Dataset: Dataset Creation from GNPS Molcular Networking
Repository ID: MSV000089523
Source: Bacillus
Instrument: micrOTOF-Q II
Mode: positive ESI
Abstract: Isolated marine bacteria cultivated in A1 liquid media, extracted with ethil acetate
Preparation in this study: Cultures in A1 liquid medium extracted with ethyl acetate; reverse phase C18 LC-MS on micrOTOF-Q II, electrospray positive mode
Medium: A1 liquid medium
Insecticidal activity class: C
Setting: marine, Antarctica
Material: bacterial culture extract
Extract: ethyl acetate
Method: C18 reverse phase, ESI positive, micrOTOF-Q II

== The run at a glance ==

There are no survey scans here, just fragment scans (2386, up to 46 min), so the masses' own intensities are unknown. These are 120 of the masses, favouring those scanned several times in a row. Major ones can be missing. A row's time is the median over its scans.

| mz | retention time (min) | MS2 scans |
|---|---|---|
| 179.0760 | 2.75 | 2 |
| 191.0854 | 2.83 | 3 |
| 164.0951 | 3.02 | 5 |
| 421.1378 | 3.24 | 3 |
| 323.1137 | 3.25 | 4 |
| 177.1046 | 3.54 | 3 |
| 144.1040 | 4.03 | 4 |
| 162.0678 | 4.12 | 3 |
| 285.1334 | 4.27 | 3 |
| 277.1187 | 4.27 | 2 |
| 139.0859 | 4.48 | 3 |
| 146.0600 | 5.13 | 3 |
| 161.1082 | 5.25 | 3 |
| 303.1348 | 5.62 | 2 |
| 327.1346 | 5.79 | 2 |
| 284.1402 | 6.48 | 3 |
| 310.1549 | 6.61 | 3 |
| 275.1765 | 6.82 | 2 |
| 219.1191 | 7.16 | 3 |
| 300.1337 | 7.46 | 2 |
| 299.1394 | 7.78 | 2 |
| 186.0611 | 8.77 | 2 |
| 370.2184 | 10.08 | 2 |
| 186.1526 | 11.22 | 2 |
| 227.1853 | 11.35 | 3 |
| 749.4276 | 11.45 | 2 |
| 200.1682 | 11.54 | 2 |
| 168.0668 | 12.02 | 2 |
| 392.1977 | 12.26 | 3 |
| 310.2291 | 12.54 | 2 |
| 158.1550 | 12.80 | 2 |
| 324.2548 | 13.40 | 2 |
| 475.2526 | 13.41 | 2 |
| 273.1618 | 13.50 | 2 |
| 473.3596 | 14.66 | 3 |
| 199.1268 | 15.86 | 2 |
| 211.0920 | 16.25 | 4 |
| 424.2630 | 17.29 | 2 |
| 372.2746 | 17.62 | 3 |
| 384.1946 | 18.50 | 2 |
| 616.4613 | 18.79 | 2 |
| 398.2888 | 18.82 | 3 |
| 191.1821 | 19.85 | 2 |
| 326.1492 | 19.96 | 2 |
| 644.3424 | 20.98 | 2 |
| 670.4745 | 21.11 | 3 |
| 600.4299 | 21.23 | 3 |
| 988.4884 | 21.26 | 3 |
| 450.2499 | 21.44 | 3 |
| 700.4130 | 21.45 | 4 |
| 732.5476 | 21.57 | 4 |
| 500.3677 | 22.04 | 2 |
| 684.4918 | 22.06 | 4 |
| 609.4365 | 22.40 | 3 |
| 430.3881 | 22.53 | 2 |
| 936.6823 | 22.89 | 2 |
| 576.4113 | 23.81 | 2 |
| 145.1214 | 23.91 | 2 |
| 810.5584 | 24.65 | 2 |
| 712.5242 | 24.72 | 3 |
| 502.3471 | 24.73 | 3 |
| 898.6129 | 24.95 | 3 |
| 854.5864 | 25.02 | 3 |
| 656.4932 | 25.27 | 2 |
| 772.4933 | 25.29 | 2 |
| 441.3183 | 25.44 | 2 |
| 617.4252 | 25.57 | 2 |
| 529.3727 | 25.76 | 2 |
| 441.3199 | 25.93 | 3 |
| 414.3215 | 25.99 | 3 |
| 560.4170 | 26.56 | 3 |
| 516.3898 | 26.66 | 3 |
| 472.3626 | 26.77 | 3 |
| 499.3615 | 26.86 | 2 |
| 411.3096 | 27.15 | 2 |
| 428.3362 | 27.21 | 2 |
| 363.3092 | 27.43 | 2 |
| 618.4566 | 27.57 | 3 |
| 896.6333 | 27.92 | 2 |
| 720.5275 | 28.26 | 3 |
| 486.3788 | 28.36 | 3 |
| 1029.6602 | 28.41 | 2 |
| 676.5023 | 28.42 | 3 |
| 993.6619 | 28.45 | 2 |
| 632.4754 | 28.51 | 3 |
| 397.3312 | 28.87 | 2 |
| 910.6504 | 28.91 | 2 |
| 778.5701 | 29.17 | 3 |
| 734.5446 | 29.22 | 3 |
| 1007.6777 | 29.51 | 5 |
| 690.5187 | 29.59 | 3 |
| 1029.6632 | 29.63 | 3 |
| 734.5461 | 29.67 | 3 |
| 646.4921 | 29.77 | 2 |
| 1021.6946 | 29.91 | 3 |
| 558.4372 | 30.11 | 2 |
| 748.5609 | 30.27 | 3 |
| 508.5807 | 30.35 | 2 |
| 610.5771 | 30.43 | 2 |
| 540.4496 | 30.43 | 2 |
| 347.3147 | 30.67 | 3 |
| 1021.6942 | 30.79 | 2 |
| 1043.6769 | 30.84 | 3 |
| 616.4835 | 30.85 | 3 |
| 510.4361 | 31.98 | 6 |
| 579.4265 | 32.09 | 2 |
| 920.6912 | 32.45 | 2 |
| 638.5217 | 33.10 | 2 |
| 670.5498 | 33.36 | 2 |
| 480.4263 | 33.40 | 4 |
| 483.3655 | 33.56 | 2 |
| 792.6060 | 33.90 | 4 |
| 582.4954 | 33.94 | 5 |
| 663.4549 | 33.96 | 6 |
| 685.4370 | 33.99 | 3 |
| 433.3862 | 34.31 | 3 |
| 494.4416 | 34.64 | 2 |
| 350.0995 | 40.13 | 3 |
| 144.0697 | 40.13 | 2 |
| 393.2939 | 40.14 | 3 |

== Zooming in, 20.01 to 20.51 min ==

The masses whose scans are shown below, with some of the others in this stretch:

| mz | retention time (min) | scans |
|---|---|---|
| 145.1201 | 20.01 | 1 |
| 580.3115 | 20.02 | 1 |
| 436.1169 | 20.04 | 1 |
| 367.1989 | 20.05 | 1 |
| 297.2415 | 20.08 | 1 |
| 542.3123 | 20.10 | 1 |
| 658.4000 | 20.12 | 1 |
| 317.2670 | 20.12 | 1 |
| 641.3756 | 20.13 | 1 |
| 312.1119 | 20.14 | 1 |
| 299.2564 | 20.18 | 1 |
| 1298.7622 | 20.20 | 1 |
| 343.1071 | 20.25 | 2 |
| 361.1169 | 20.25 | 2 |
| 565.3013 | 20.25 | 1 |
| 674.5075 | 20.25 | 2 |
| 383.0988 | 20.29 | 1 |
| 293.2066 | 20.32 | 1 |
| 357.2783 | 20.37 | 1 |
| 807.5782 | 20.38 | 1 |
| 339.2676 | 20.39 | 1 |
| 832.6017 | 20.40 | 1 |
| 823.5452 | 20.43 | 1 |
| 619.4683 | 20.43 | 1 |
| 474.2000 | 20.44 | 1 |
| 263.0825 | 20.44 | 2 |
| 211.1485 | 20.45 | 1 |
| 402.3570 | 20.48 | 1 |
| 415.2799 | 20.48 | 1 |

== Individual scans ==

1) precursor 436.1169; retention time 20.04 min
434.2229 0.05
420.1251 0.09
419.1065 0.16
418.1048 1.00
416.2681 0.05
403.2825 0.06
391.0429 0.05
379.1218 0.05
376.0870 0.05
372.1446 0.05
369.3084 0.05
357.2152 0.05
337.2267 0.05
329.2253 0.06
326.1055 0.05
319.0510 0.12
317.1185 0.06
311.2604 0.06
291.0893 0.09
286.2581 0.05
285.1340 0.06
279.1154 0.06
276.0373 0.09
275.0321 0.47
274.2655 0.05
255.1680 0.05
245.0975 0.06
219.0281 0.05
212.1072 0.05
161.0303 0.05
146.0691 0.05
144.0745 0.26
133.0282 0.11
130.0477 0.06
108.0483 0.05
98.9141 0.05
Neutral losses: H2O to 418.1048. Candidate ion formulas, none certain: C19H22N3O7S+ 0.51; C15H22N3O12+ 0.09. If right, neutral C19H21N3O7S, [M+H]+. Assuming C19H22N3O7S+: fragments: 418.1048 C19H20N3O6S+, 376.0870 C18H18NO6S+, 326.1055 C15H20NO5S+, 146.0691 C8H8N3+, 144.0745 C5H10N3O2+, 133.0282 C8H5O2+, 130.0477 C5H8NO3+, 108.0483 C3H10NOS+.

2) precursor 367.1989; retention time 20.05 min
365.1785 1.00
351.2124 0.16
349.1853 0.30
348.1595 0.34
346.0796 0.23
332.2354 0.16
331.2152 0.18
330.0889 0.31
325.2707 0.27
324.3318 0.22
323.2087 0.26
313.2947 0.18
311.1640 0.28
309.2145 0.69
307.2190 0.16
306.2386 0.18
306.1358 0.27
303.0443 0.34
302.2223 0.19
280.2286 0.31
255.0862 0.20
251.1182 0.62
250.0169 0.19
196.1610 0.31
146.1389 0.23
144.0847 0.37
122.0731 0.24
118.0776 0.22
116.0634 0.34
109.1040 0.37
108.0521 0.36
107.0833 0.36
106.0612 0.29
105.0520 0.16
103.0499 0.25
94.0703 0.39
Neutral losses: H2O to 349.1853, CO2 to 323.2087. Fragments with one fitting formula: 146.1389 C5H16N5+.

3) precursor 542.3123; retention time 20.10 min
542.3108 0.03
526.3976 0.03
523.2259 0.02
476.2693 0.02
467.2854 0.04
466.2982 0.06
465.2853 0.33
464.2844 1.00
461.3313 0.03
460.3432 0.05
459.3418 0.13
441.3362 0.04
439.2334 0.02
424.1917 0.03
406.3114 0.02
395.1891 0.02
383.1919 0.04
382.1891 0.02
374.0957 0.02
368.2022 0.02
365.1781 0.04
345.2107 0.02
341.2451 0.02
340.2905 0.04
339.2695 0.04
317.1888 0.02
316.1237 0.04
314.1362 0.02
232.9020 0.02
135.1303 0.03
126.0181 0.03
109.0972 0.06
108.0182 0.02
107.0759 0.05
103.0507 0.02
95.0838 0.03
Likely CC(=O)OC1CCC2(C)C(C1)CC(O)C1C2CCC2(C)C(C(C)CCC(=O)NCCS(=O)(=O)O)CCC12 (C28H47NO7S, [M+H]+).
Candidates for C28H47NO7S [M+H]+, with the chance of each: CC(=O)OC1CCC2(C)C(C1)CC(O)C1C2CCC2(C)C(C(C)CCC(=O)NCCS(=O)(=O)O)CCC12 (0.71); none of these (0.29)
Annotated peaks: 464.2844 = C26H42NO4S+ loss of C2H6O3; 466.2982 = C26H44NO4S+ loss of C2H4O3; 542.3108 = C28H48NO7S+ (precursor)

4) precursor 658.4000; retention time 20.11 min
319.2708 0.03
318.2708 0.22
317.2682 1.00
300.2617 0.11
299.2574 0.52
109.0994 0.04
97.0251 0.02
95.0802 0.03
Tentative composition C30H60NO14+.
Annotated peaks: 109.0994 = C8H13+; 299.2574 = C18H35O3+; 317.2682 = C18H37O4+

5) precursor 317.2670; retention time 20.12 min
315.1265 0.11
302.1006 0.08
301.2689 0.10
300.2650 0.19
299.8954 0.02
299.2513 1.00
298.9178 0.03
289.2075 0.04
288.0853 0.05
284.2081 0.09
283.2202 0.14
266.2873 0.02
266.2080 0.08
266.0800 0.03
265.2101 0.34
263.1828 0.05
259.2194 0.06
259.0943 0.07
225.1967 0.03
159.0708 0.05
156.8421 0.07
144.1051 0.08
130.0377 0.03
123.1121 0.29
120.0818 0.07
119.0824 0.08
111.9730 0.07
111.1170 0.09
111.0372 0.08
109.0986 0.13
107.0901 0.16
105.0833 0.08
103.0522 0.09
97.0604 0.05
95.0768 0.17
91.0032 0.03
The ion is C18H37O4+. May be an in-source fragment. Some main peaks are unassigned, so the spectrum may be mixed.

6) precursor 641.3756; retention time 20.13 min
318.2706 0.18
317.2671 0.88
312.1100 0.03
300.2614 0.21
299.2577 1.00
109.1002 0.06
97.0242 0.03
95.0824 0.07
Likely formula C30H56O14 ([M+H]+, ion C30H57O14+). Class: Glycerolipids.
Annotated peaks: 109.1002 = C8H13+; 299.2577 = C18H35O3+; 317.2671 = C18H37O4+

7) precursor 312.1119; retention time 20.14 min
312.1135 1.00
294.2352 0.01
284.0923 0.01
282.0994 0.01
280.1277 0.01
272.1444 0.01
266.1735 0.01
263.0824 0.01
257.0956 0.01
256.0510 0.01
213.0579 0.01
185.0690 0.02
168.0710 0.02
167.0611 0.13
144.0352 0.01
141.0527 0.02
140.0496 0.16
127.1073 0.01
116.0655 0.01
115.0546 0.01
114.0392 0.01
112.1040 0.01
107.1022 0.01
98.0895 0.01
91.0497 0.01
Unassigned.

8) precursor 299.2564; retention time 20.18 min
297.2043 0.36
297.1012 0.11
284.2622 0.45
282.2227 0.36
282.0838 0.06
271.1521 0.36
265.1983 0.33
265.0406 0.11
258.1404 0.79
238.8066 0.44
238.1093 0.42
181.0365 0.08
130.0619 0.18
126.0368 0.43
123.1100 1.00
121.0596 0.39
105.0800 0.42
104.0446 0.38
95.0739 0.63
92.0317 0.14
Tentative composition C18H35O3+. May be an in-source fragment. Some main peaks are unassigned, so the spectrum may be mixed.

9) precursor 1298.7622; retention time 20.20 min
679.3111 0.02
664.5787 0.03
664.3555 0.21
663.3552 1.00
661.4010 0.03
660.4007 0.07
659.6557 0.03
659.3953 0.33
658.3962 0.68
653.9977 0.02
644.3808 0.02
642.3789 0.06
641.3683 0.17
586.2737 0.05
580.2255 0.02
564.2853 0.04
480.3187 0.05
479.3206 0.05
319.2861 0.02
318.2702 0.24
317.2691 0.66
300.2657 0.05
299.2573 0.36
Elutes with scan 6, and the two masses fit one molecule, C30H56O14, as [M+H]+ there and [2M+NH4]+ here. That would make the ion C60H116NO28+.

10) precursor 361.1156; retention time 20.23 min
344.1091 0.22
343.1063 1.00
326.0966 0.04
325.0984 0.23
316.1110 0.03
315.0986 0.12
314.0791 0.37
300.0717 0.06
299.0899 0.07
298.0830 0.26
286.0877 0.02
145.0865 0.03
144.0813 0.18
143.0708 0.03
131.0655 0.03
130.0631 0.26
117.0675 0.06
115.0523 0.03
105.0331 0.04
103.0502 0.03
Candidate ion formulas, none certain: C19H16F3N2O2+ 0.57; C14H22N2O7P+ 0.39. If right, neutral C19H15F3N2O2, [M+H]+. Assuming C19H16F3N2O2+: assigned ions: 343.1063 C19H14F3N2O+, 326.0966 C19H14F2NO2+, 314.0791 C18H11F3NO+, 298.0830 C18H11F3N+, 130.0631 C9H8N+, 117.0675 C9H9+.

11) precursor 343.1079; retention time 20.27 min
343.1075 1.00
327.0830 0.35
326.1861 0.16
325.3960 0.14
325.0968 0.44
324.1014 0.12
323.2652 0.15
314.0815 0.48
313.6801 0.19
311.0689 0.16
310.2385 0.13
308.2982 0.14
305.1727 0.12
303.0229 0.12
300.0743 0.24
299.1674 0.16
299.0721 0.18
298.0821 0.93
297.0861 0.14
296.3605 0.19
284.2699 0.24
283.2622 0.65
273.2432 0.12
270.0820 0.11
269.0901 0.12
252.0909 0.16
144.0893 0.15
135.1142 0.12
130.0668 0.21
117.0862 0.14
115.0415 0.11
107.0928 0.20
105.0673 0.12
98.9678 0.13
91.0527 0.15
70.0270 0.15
Neutral losses: H2O to 325.0968, CH3NO to 298.0821. Fragments with one fitting formula: 70.0270 C3H4NO+.

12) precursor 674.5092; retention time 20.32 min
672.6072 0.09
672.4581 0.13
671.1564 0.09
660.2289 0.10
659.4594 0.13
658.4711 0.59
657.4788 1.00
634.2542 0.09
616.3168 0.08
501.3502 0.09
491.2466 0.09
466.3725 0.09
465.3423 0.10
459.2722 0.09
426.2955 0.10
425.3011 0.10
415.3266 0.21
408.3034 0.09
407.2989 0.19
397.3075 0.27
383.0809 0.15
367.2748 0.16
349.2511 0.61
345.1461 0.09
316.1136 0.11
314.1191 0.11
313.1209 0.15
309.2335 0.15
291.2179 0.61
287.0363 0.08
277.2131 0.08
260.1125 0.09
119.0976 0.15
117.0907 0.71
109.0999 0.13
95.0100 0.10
Neutral losses: NH3 to 657.4788. Candidate ion formulas, none certain: C37H73NO7P+ 0.39; C39H68N3O6+ 0.16.

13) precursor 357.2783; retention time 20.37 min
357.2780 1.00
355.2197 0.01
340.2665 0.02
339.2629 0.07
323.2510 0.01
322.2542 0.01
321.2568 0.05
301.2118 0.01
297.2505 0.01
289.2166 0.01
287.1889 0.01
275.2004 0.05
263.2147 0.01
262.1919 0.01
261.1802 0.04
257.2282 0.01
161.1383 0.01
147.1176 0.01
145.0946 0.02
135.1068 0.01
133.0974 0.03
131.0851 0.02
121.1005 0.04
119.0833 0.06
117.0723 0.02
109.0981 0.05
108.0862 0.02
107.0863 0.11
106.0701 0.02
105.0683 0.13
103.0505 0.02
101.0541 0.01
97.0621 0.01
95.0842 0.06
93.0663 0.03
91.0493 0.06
Tentative composition C24H37O2+.
Annotated peaks: 95.0842 = C7H11+; 105.0683 = C8H9+; 107.0863 = C8H11+; 119.0833 = C9H11+; 121.1005 = C9H13+; 131.0851 = C10H11+; 147.1176 = C11H15+; 257.2282 = C19H29+ loss of C5H8O2; 275.2004 = C18H27O2+ loss of C6H10; 289.2166 = C19H29O2+ loss of C5H8; 301.2118 = C20H29O2+ loss of C4H8; 321.2568 = C24H33+ loss of 2 H2O; 339.2629 = C24H35O+ loss of H2O; 357.2780 = C24H37O2+ (precursor)

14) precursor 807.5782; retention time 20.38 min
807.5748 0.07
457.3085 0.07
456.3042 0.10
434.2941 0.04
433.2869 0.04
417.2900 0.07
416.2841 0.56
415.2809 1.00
The ion is C48H80NaO8+. Class: Steroids and steroid derivatives.

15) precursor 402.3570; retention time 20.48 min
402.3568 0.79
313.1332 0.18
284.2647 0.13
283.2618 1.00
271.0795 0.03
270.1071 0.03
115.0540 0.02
Tentatively 2-hexadecanoyloxyethyl-bis(2-hydroxyethyl)-methylazanium, CCCCCCCCCCCCCCCC(=O)OCC[N+](C)(CCO)CCO or a related isomer (C23H48NO4, [M]+). A better scan would help confirm this.
Annotated peaks: 283.2618 = C18H35O2+ loss of C5H13NO2; 402.3568 = C23H48NO4+ (precursor)

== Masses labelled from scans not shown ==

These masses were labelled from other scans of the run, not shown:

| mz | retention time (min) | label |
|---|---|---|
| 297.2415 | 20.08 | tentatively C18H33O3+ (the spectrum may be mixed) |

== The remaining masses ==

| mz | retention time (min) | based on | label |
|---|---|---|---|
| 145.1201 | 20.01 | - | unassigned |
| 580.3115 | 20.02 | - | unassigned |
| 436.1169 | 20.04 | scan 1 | unassigned |
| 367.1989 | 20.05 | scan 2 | unassigned |
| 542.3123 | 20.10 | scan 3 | likely CC(=O)OC1CCC2(C)C(C1)CC(O)C1C2CCC2(C)C(C(C)CCC(=O)NCCS(=O)(=O)O)CCC12, C28H47NO7S [M+H]+ |
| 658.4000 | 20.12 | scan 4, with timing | probably [M+NH4]+ of the molecule that gives 641.3756 (C30H56O14) |
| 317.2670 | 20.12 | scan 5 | probably C18H37O4+ (the spectrum may be mixed) |
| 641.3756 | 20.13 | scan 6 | probably C30H56O14 [M+H]+ |
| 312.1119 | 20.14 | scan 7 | unassigned |
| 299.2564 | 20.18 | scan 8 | tentatively C18H35O3+ (the spectrum may be mixed) |
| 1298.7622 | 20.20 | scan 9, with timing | probably [2M+NH4]+ of the molecule that gives 641.3756 (C30H56O14) |
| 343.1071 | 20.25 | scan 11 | unassigned |
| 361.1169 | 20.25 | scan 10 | unassigned |
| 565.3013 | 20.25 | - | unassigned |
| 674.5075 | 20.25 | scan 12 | unassigned |
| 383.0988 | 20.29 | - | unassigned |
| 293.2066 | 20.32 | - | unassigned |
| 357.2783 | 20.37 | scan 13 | tentatively C24H37O2+ |
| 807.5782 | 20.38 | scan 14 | C48H80NaO8+ |
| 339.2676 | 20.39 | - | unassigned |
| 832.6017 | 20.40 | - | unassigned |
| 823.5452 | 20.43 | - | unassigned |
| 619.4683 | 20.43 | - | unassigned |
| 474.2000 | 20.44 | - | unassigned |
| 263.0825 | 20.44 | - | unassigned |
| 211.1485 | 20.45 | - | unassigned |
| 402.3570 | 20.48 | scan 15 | tentatively 2-hexadecanoyloxyethyl-bis(2-hydroxyethyl)-methylazanium or an isomer, C23H48NO4 [M]+, usually a lab contaminant |
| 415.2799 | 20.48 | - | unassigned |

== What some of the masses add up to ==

- At 20.13 min, 3 masses probably come from one molecule, C30H56O14: 641.3756 [M+H]+, 658.4000 [M+NH4]+ and 1298.7622 [2M+NH4]+.